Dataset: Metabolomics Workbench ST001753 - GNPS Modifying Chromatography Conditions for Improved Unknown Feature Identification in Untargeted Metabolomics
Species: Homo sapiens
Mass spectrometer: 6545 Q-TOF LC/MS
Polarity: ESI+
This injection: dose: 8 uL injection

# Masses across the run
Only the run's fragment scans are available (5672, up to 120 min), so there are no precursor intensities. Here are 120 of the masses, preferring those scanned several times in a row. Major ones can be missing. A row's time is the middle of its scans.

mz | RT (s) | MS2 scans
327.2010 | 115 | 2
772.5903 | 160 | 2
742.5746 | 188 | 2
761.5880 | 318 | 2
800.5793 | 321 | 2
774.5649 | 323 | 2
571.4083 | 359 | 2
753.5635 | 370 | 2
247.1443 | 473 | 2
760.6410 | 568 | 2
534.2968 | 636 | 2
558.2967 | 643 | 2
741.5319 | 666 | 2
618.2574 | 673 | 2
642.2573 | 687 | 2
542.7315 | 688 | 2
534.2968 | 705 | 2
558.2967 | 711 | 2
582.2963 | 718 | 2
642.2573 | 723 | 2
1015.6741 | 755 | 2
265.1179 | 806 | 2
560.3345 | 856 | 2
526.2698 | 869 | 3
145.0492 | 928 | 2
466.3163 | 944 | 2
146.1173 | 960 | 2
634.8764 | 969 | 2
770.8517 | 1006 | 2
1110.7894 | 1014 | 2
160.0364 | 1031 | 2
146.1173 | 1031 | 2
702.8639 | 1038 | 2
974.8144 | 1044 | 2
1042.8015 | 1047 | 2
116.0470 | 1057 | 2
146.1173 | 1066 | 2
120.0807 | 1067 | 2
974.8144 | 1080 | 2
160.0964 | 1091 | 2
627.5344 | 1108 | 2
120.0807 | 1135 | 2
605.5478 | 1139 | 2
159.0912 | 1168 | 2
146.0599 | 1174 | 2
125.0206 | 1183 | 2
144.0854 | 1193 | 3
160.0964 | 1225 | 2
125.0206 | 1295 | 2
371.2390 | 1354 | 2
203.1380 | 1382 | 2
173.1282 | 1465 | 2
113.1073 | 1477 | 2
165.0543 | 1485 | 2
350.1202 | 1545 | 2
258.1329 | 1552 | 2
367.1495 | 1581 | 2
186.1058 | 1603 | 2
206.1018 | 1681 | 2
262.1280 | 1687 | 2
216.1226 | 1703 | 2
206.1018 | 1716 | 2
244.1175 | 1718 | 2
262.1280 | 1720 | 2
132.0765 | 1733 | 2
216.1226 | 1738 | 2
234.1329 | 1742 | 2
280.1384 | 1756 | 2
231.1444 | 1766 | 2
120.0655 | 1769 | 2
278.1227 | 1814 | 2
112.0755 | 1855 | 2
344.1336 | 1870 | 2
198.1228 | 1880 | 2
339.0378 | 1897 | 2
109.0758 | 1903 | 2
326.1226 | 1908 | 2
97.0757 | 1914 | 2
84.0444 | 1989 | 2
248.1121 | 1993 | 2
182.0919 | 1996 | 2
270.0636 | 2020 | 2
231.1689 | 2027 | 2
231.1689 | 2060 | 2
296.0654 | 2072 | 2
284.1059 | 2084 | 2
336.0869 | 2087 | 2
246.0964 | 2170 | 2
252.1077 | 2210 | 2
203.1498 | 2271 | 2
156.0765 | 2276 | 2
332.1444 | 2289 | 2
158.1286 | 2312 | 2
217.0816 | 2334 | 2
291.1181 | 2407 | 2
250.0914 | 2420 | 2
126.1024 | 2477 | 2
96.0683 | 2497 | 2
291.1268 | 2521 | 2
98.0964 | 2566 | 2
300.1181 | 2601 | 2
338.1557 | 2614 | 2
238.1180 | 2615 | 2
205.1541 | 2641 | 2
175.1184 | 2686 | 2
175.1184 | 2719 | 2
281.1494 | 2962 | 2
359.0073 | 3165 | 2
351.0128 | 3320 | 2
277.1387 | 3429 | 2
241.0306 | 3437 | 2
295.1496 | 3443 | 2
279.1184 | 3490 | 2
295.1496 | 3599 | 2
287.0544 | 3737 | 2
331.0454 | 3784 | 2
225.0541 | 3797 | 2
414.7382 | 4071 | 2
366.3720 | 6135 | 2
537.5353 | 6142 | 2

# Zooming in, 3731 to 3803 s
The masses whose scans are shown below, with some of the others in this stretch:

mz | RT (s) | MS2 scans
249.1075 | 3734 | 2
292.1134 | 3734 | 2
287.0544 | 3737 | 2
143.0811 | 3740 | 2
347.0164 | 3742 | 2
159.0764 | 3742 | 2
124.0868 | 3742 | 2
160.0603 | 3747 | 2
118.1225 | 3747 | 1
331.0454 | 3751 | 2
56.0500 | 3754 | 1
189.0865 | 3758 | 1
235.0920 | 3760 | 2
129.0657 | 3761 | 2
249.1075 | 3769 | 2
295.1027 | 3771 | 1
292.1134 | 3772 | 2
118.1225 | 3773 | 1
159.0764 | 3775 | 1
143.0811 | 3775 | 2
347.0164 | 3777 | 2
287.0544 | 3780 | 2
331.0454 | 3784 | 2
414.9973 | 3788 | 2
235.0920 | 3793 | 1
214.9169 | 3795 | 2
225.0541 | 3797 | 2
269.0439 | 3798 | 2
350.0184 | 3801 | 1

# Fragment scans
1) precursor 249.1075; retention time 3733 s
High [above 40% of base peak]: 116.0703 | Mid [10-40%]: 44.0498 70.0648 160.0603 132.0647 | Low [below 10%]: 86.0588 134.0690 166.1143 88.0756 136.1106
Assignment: Tentatively 2-[2-[bis(carboxymethyl)amino]ethyl-methylamino]acetic acid, CN(CCN(CC(=O)O)CC(=O)O)CC(=O)O or a related isomer (C9H16N2O6, [M+H]+). Confidence 0.51.
Ranked candidates for C9H16N2O6 [M+H]+: 2-[2-[bis(carboxymethyl)amino]ethyl-methylamino]acetic acid, CN(CCN(CC(=O)O)CC(=O)O)CC(=O)O 0.30 | CC(NCCN(CC(=O)O)CC(=O)O)C(=O)O (in silico) 0.06 | not listed 0.64
Assigned peaks: 160.0603: C6H10NO4+ (loss of C3H7NO2) | 132.0647: C5H10NO3+ | 116.0703: C5H10NO2+ | 88.0756: C4H10NO+ | 70.0648: C4H8N+ | 44.0498: C2H6N+

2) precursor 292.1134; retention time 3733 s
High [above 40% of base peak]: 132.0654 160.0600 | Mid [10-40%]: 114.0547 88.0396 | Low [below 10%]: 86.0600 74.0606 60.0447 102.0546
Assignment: [M+H]+ of C10H17N3O7; best candidate, uncertain: NC(=O)CN(CCN(CC(=O)O)CC(=O)O)CC(=O)O. Confidence 0.69. Class: Carboxylic acids and derivatives.
Ranked candidates for C10H17N3O7 [M+H]+: NC(=O)CN(CCN(CC(=O)O)CC(=O)O)CC(=O)O 0.69 | not listed 0.31
Assigned peaks: 160.0600: C6H10NO4+ | 132.0654: C5H10NO3+ | 114.0547: C5H8NO2+ | 88.0396: C3H6NO2+ | 86.0600: C4H8NO+ | 74.0606: C3H8NO+ | 60.0447: C2H6NO+

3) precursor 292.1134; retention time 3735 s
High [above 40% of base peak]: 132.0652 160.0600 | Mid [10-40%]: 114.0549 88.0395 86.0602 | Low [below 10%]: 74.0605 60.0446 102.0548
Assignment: [M+H]+ of C10H17N3O7; best candidate, uncertain: NC(=O)CN(CCN(CC(=O)O)CC(=O)O)CC(=O)O. Confidence 0.69. Class: Carboxylic acids and derivatives.
Ranked candidates for C10H17N3O7 [M+H]+: NC(=O)CN(CCN(CC(=O)O)CC(=O)O)CC(=O)O 0.69 | not listed 0.31
Assigned peaks: 160.0600: C6H10NO4+ | 132.0652: C5H10NO3+ | 114.0549: C5H8NO2+ | 88.0395: C3H6NO2+ | 86.0602: C4H8NO+ | 74.0605: C3H8NO+ | 60.0446: C2H6NO+

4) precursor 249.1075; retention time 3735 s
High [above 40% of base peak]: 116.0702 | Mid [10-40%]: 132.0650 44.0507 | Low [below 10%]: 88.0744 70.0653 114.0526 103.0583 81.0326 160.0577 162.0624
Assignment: Tentatively 2-[2-[bis(carboxymethyl)amino]ethyl-methylamino]acetic acid, CN(CCN(CC(=O)O)CC(=O)O)CC(=O)O or a related isomer (C9H16N2O6, [M+H]+). Confidence 0.51.
Ranked candidates for C9H16N2O6 [M+H]+: 2-[2-[bis(carboxymethyl)amino]ethyl-methylamino]acetic acid, CN(CCN(CC(=O)O)CC(=O)O)CC(=O)O 0.30 | CC(NCCN(CC(=O)O)CC(=O)O)C(=O)O (in silico) 0.06 | not listed 0.64
Assigned peaks: 132.0650: C5H10NO3+ | 116.0702: C5H10NO2+ | 81.0326: C5H5O+ | 70.0653: C4H8N+

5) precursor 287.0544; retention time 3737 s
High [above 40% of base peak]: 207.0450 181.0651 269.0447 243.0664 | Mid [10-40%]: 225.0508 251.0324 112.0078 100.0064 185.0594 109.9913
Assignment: Ion formula C15H11O6+; adduct and structure open. Confidence 0.97.
Assigned peaks: 269.0447: C15H9O5+ (loss of H2O) | 243.0664: C14H11O4+ (loss of CO2) | 185.0594: C12H9O2+ | 181.0651: C13H9O+

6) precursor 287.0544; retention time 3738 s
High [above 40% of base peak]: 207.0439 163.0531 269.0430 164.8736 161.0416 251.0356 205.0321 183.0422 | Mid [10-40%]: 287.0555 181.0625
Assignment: Ion formula C15H11O6+; adduct and structure open. Much of the strong signal is not assigned to this ion.

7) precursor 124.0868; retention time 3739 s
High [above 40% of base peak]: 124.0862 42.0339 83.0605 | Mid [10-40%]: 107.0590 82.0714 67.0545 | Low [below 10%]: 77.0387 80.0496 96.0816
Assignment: Ion formula C6H10N3+; adduct and structure open. Confidence 1.00.
Assigned peaks: 124.0862: C6H10N3+ precursor | 83.0605: C4H7N2+ (loss of C2H3N) | 80.0496: C5H6N+ (loss of CH4N2) | 67.0545: C5H7+ (loss of CH3N3) | 42.0339: C2H4N+ (loss of C4H6N2)

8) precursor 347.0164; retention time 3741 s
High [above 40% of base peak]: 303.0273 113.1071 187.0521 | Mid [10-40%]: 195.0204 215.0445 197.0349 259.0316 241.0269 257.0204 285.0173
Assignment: Precursor loses CO2 to 303.0273. Fragments with one fitting formula: 113.1071 C6H13N2+.

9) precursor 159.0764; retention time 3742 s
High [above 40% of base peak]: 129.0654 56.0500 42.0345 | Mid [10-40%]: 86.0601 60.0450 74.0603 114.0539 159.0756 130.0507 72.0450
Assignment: Ion C6H11N2O3+, likely [M+H]+ of C6H10N2O3; structure open. Confidence 0.86.
Assigned peaks: 159.0756: C6H11N2O3+ precursor | 130.0507: C5H8NO3+ (loss of CH3N) | 129.0654: C5H9N2O2+ (loss of CH2O) | 114.0539: C5H8NO2+ (loss of CH3NO) | 86.0601: C4H8NO+ (loss of C2H3NO2) | 74.0603: C3H8NO+ (loss of C3H3NO2) | 72.0450: C3H6NO+ (loss of C3H5NO2) | 60.0450: C2H6NO+ (loss of C4H5NO2) | 56.0500: C3H6N+ | 42.0345: C2H4N+

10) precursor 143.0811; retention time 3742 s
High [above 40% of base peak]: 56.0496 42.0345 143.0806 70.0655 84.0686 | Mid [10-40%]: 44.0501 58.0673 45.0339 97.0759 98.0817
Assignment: Ion C6H11N2O2+, likely [M+H]+ of C6H10N2O2; structure open. Confidence 0.74.
Assigned peaks: 143.0806: C6H11N2O2+ precursor | 97.0759: C5H9N2+ (loss of CH2O2) | 70.0655: C4H8N+ (loss of C2H3NO2) | 56.0496: C3H6N+ (loss of C3H5NO2) | 45.0339: C2H5O+ (loss of C4H6N2O) | 44.0501: C2H6N+ (loss of C4H5NO2) | 42.0345: C2H4N+

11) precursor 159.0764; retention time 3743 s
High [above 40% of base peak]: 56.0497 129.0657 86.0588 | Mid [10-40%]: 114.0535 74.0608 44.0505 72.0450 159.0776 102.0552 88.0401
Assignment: Ion C6H11N2O3+, likely [M+H]+ of C6H10N2O3; structure open. Confidence 0.86.
Assigned peaks: 159.0776: C6H11N2O3+ precursor | 129.0657: C5H9N2O2+ (loss of CH2O) | 102.0552: C4H8NO2+ (loss of C2H3NO) | 88.0401: C3H6NO2+ (loss of C3H5NO) | 74.0608: C3H8NO+ (loss of C3H3NO2) | 72.0450: C3H6NO+ (loss of C3H5NO2) | 56.0497: C3H6N+ | 44.0505: C2H6N+

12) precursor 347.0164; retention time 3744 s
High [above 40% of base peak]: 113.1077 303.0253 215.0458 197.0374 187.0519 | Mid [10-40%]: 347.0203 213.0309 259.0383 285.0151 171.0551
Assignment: Precursor loses CO2 to 303.0253. Fragments with one fitting formula: 113.1077 C6H13N2+.

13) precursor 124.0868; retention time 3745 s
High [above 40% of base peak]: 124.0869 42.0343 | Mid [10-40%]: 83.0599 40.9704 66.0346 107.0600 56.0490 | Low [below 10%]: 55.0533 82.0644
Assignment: Ion formula C6H10N3+; adduct and structure open. Confidence 1.00.
Assigned peaks: 124.0869: C6H10N3+ precursor | 107.0600: C6H7N2+ (loss of NH3) | 83.0599: C4H7N2+ (loss of C2H3N) | 82.0644: C5H8N+ (loss of CH2N2) | 66.0346: C4H4N+ (loss of C2H6N2) | 56.0490: C3H6N+ (loss of C3H4N2) | 55.0533: C4H7+ (loss of C2H3N3) | 42.0343: C2H4N+ (loss of C4H6N2)

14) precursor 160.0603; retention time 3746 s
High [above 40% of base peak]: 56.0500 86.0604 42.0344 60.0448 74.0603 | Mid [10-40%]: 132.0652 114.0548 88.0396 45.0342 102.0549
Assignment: Ion C6H10NO4+, likely [M+H]+ of C6H9NO4; structure open. Confidence 0.96.
Ranked candidates: 2-(2-oxomorpholin-4-yl)acetic acid, O=C(O)CN1CCOC(=O)C1 as [M+H]+ 0.24 | N-(2-hydroxyethyl)iminodiacetic acid, O=C(O)CN(CCO)CC(=O)O as [M+H-H2O]+ 0.23 | 4-(2-hydroxyethyl)morpholine-2,5-dione, O=C1CN(CCO)C(=O)CO1 as [M+H]+ 0.07 | not listed 0.46
Assigned peaks: 132.0652: C5H10NO3+ (loss of CO) | 114.0548: C5H8NO2+ (loss of CH2O2) | 102.0549: C4H8NO2+ (loss of C2H2O2) | 88.0396: C3H6NO2+ (loss of C3H4O2) | 86.0604: C4H8NO+ (loss of C2H2O3) | 74.0603: C3H8NO+ (loss of C3H2O3) | 60.0448: C2H6NO+ | 56.0500: C3H6N+ | 45.0342: C2H5O+ | 42.0344: C2H4N+

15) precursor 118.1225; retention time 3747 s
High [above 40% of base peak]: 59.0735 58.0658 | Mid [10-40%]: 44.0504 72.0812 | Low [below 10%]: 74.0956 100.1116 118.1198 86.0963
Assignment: Likely N,N-Diethylethanolamine, CCN(CC)CCO (C6H15NO, [M+H]+). Confidence 0.80. Class: Organonitrogen compounds.
Ranked candidates for C6H15NO [M+H]+: N,N-Diethylethanolamine, CCN(CC)CCO 0.80 | not listed 0.20
Assigned peaks: 100.1116: C6H14N+ (loss of H2O) | 74.0956: C4H12N+ (loss of C2H4O) | 72.0812: C4H10N+ (loss of C2H6O) | 58.0658: C3H8N+ (loss of C3H8O) | 44.0504: C2H6N+ (loss of C4H10O)

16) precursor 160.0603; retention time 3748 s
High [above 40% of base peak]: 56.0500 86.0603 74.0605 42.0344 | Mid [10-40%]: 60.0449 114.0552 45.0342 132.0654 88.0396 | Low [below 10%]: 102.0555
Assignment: Ion C6H10NO4+, likely [M+H]+ of C6H9NO4; structure open. Confidence 0.96. Class: Carboxylic acids and derivatives.
Ranked candidates: 2-(2-oxomorpholin-4-yl)acetic acid, O=C(O)CN1CCOC(=O)C1 as [M+H]+ 0.24 | N-(2-hydroxyethyl)iminodiacetic acid, O=C(O)CN(CCO)CC(=O)O as [M+H-H2O]+ 0.23 | 4-(2-hydroxyethyl)morpholine-2,5-dione, O=C1CN(CCO)C(=O)CO1 as [M+H]+ 0.07 | not listed 0.46
Assigned peaks: 132.0654: C5H10NO3+ (loss of CO) | 114.0552: C5H8NO2+ (loss of CH2O2) | 102.0555: C4H8NO2+ (loss of C2H2O2) | 88.0396: C3H6NO2+ (loss of C3H4O2) | 86.0603: C4H8NO+ (loss of C2H2O3) | 74.0605: C3H8NO+ (loss of C3H2O3) | 60.0449: C2H6NO+ | 56.0500: C3H6N+ | 45.0342: C2H5O+ | 42.0344: C2H4N+

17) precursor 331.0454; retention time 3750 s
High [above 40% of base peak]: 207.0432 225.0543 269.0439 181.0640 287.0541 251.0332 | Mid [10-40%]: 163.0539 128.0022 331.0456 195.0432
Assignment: Likely calcium adduct ion: CaC10H15N2O8+. Confidence 0.79.

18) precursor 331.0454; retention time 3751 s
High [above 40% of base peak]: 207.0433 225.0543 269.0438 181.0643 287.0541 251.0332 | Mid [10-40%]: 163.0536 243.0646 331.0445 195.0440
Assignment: Likely calcium adduct ion: CaC10H15N2O8+. Confidence 0.79.

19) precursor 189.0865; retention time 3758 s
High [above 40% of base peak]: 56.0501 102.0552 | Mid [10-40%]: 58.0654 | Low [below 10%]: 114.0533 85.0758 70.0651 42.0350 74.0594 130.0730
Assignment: Ion C7H13N2O4+, likely [M+H]+ of C7H12N2O4; structure open. Confidence 0.84.
Ranked candidates for C7H12N2O4 [M+H]+: 2-[3-(carboxymethyl)imidazolidin-1-yl]acetic acid, O=C(O)CN1CCN(CC(=O)O)C1 0.36 | not listed 0.64
Assigned peaks: 102.0552: C4H8NO2+ (loss of C3H5NO2) | 85.0758: C4H9N2+ | 74.0594: C3H8NO+ | 70.0651: C4H8N+ | 58.0654: C3H8N+ | 56.0501: C3H6N+

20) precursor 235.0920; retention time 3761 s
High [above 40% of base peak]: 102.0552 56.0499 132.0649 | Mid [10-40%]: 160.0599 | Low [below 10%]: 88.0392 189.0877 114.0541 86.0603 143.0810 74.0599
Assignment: Likely Ethylenediaminetriacetic acid, O=C(O)CNCCN(CC(=O)O)CC(=O)O (C8H14N2O6, [M+H]+). Confidence 0.70. Class: Carboxylic acids and derivatives.
Ranked candidates for C8H14N2O6 [M+H]+: Ethylenediaminetriacetic acid, O=C(O)CNCCN(CC(=O)O)CC(=O)O 0.70 | not listed 0.30
Assigned peaks: 189.0877: C7H13N2O4+ (loss of CH2O2) | 160.0599: C6H10NO4+ (*CCN(CC(=O)O)CC(=O)O) | 143.0810: C6H11N2O2+ (loss of C2H4O4) | 132.0649: C5H10NO3+ | 114.0541: C5H8NO2+ | 102.0552: C4H8NO2+ (*CCNCC(=O)O) | 88.0392: C3H6NO2+ | 86.0603: C4H8NO+ | 56.0499: C3H6N+

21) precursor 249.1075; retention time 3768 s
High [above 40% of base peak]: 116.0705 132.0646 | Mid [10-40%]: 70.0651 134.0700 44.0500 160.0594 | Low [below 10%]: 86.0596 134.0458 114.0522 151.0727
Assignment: Tentatively 2-[2-[bis(carboxymethyl)amino]ethyl-methylamino]acetic acid, CN(CCN(CC(=O)O)CC(=O)O)CC(=O)O or a related isomer (C9H16N2O6, [M+H]+). Confidence 0.51.
Ranked candidates for C9H16N2O6 [M+H]+: 2-[2-[bis(carboxymethyl)amino]ethyl-methylamino]acetic acid, CN(CCN(CC(=O)O)CC(=O)O)CC(=O)O 0.30 | CC(NCCN(CC(=O)O)CC(=O)O)C(=O)O (in silico) 0.06 | not listed 0.64
Assigned peaks: 160.0594: C6H10NO4+ (loss of C3H7NO2) | 132.0646: C5H10NO3+ | 116.0705: C5H10NO2+ | 86.0596: C4H8NO+ | 70.0651: C4H8N+ | 44.0500: C2H6N+

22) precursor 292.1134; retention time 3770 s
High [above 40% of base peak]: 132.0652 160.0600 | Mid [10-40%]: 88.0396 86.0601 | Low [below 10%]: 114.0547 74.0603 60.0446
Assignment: [M+H]+ of C10H17N3O7; best candidate, uncertain: NC(=O)CN(CCN(CC(=O)O)CC(=O)O)CC(=O)O. Confidence 0.69. Class: Carboxylic acids and derivatives.
Ranked candidates for C10H17N3O7 [M+H]+: NC(=O)CN(CCN(CC(=O)O)CC(=O)O)CC(=O)O 0.69 | not listed 0.31
Assigned peaks: 160.0600: C6H10NO4+ | 132.0652: C5H10NO3+ | 114.0547: C5H8NO2+ | 88.0396: C3H6NO2+ | 86.0601: C4H8NO+ | 74.0603: C3H8NO+ | 60.0446: C2H6NO+

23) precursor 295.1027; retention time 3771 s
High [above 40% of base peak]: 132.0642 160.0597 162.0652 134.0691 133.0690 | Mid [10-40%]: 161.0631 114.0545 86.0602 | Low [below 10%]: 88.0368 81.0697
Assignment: Fragments with one fitting formula: 114.0545 C5H8NO2+, 86.0602 C4H8NO+, 81.0697 C6H9+. Candidate ion formulas, none certain: C12H15N4O5+ 0.33.

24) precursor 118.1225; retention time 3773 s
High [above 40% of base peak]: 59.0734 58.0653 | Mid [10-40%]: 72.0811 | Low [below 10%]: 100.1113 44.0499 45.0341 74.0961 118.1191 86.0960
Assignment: Likely N,N-Diethylethanolamine, CCN(CC)CCO (C6H15NO, [M+H]+). Confidence 0.80.
Ranked candidates for C6H15NO [M+H]+: N,N-Diethylethanolamine, CCN(CC)CCO 0.80 | not listed 0.20
Assigned peaks: 100.1113: C6H14N+ (loss of H2O) | 74.0961: C4H12N+ (loss of C2H4O) | 72.0811: C4H10N+ (loss of C2H6O) | 58.0653: C3H8N+ (loss of C3H8O) | 45.0341: C2H5O+ (loss of C4H11N) | 44.0499: C2H6N+ (loss of C4H10O)

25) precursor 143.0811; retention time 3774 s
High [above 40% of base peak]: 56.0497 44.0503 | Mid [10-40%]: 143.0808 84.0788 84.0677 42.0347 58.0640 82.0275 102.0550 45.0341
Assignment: Ion C6H11N2O2+, likely [M+H]+ of C6H10N2O2; structure open. Confidence 0.72.
Assigned peaks: 143.0808: C6H11N2O2+ precursor | 102.0550: C4H8NO2+ (loss of C2H3N) | 58.0640: C3H8N+ (loss of C3H3NO2) | 56.0497: C3H6N+ (loss of C3H5NO2) | 45.0341: C2H5O+ (loss of C4H6N2O) | 44.0503: C2H6N+ (loss of C4H5NO2) | 42.0347: C2H4N+

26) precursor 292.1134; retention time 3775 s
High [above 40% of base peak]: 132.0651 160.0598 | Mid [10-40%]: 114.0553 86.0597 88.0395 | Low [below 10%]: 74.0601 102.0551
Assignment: [M+H]+ of C10H17N3O7; best candidate, uncertain: NC(=O)CN(CCN(CC(=O)O)CC(=O)O)CC(=O)O. Confidence 0.69.
Ranked candidates for C10H17N3O7 [M+H]+: NC(=O)CN(CCN(CC(=O)O)CC(=O)O)CC(=O)O 0.69 | not listed 0.31
Assigned peaks: 160.0598: C6H10NO4+ | 132.0651: C5H10NO3+ | 114.0553: C5H8NO2+ | 102.0551: C4H8NO2+ | 88.0395: C3H6NO2+ | 86.0597: C4H8NO+ | 74.0601: C3H8NO+

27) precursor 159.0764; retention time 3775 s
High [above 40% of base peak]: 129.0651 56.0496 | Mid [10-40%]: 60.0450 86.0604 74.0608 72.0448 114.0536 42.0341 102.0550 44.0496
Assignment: Ion C6H11N2O3+, likely [M+H]+ of C6H10N2O3; structure open. Confidence 0.86.
Assigned peaks: 129.0651: C5H9N2O2+ (loss of CH2O) | 102.0550: C4H8NO2+ (loss of C2H3NO) | 86.0604: C4H8NO+ (loss of C2H3NO2) | 74.0608: C3H8NO+ (loss of C3H3NO2) | 72.0448: C3H6NO+ (loss of C3H5NO2) | 60.0450: C2H6NO+ (loss of C4H5NO2) | 56.0496: C3H6N+ | 44.0496: C2H6N+ | 42.0341: C2H4N+

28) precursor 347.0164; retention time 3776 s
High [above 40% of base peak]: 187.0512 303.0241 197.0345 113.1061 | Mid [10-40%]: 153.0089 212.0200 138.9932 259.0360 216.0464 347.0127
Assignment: Candidate ion formulas, none certain: C15H11N2O4S2+ 0.12.

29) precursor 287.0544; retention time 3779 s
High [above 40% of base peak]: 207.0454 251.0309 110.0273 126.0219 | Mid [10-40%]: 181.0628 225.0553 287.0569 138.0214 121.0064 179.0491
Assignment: Ion formula C15H11O6+; adduct and structure open. A better scan would help confirm this. Much of the strong signal is not assigned to this ion.

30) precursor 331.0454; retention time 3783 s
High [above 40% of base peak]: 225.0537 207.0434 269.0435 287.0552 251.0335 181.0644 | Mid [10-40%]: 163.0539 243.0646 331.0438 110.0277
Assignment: Likely calcium adduct ion: CaC10H15N2O8+. A better scan would help confirm this. Confidence 0.71.

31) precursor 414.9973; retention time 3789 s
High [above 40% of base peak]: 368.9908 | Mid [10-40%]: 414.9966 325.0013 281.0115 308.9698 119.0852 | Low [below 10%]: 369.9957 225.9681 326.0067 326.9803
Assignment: Precursor loses CH2O2 to 368.9908. Fragments with one fitting formula: 119.0852 C9H11+. Candidate ion formulas, none certain: C15H16BrN2O5S+ 0.09.

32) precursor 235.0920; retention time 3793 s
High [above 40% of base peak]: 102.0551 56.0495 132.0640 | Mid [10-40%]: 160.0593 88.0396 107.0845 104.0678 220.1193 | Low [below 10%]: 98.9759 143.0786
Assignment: [M+H]+ of C8H14N2O6; best candidate, uncertain: Ethylenediaminetriacetic acid, O=C(O)CNCCN(CC(=O)O)CC(=O)O. Confidence 0.68. Class: Carboxylic acids and derivatives.
Ranked candidates for C8H14N2O6 [M+H]+: Ethylenediaminetriacetic acid, O=C(O)CNCCN(CC(=O)O)CC(=O)O 0.68 | not listed 0.32
Assigned peaks: 160.0593: C6H10NO4+ (loss of C2H5NO2) | 102.0551: C4H8NO2+ | 88.0396: C3H6NO2+ | 56.0495: C3H6N+

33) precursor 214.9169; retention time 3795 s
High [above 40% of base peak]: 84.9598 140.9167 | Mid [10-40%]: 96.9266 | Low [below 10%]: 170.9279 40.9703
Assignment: Reads as inorganic or metal-containing ion. Confidence 0.80.

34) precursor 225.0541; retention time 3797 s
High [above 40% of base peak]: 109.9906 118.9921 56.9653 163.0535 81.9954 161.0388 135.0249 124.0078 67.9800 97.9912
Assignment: Likely calcium adduct ion: CaC8H13N2O3+. A better scan would help confirm this. Confidence 0.71.

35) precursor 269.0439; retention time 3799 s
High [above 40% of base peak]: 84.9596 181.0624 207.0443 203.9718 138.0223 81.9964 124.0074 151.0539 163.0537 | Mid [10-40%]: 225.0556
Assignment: Likely calcium adduct ion: CaC9H13N2O5+. Confidence 0.86.

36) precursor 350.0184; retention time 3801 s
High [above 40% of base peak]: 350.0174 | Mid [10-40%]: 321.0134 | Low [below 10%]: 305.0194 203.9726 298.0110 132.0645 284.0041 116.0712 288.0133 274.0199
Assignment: Best ion formula, uncertain: C17H10ClNNaO4+.

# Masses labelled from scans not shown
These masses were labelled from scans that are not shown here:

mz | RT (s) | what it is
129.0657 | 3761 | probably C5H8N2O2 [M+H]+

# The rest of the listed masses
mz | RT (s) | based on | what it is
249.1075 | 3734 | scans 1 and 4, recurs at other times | tentatively 2-[2-[bis(carboxymethyl)amino]ethyl-methylamino]acetic acid or an isomer, C9H16N2O6 [M+H]+, usually a lab contaminant (perhaps background, or a peak's tail)
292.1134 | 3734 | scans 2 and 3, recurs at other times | tentatively NC(=O)CN(CCN(CC(=O)O)CC(=O)O)CC(=O)O, C10H17N3O7 [M+H]+, usually a lab contaminant (perhaps background, or a peak's tail)
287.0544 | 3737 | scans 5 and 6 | C15H11O6+
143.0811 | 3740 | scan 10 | probably C6H10N2O2 [M+H]+
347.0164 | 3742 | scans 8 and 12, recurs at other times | unknown (perhaps background, or a peak's tail)
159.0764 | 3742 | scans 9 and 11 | probably C6H10N2O3 [M+H]+
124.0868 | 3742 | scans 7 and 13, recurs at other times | C6H10N3+ (perhaps background, or a peak's tail)
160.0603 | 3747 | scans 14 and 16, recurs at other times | probably C6H9NO4 [M+H]+ (perhaps background, or a peak's tail)
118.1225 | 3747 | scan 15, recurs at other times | likely N,N-Diethylethanolamine, C6H15NO [M+H]+, usually a lab contaminant (perhaps background, or a peak's tail)
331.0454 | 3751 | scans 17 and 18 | probably a calcium adduct ion
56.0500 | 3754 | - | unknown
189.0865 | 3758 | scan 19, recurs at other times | probably C7H12N2O4 [M+H]+ (perhaps background, or a peak's tail)
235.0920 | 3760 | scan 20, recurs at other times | likely Ethylenediaminetriacetic acid, C8H14N2O6 [M+H]+ (perhaps background, or a peak's tail)
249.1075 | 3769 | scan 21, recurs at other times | tentatively 2-[2-[bis(carboxymethyl)amino]ethyl-methylamino]acetic acid or an isomer, C9H16N2O6 [M+H]+, usually a lab contaminant (perhaps background, or a peak's tail)
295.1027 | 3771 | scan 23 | unknown
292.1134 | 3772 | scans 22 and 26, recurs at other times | tentatively NC(=O)CN(CCN(CC(=O)O)CC(=O)O)CC(=O)O, C10H17N3O7 [M+H]+, usually a lab contaminant (perhaps background, or a peak's tail)
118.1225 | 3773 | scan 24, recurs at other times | likely N,N-Diethylethanolamine, C6H15NO [M+H]+, usually a lab contaminant (perhaps background, or a peak's tail)
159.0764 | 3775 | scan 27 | probably C6H10N2O3 [M+H]+
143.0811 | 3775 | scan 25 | probably C6H10N2O2 [M+H]+
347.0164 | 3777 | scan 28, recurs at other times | unknown (perhaps background, or a peak's tail)
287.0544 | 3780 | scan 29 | probably C15H11O6+ (the spectrum may be mixed)
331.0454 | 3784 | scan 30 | probably a calcium adduct ion
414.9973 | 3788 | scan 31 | unknown
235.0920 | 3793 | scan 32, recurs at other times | tentatively Ethylenediaminetriacetic acid, C8H14N2O6 [M+H]+ (perhaps background, or a peak's tail)
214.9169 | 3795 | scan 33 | probably an inorganic or metal-containing ion
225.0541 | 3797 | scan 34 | probably a calcium adduct ion
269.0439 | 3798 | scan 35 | probably a calcium adduct ion
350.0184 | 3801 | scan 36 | tentatively C17H10ClNNaO4+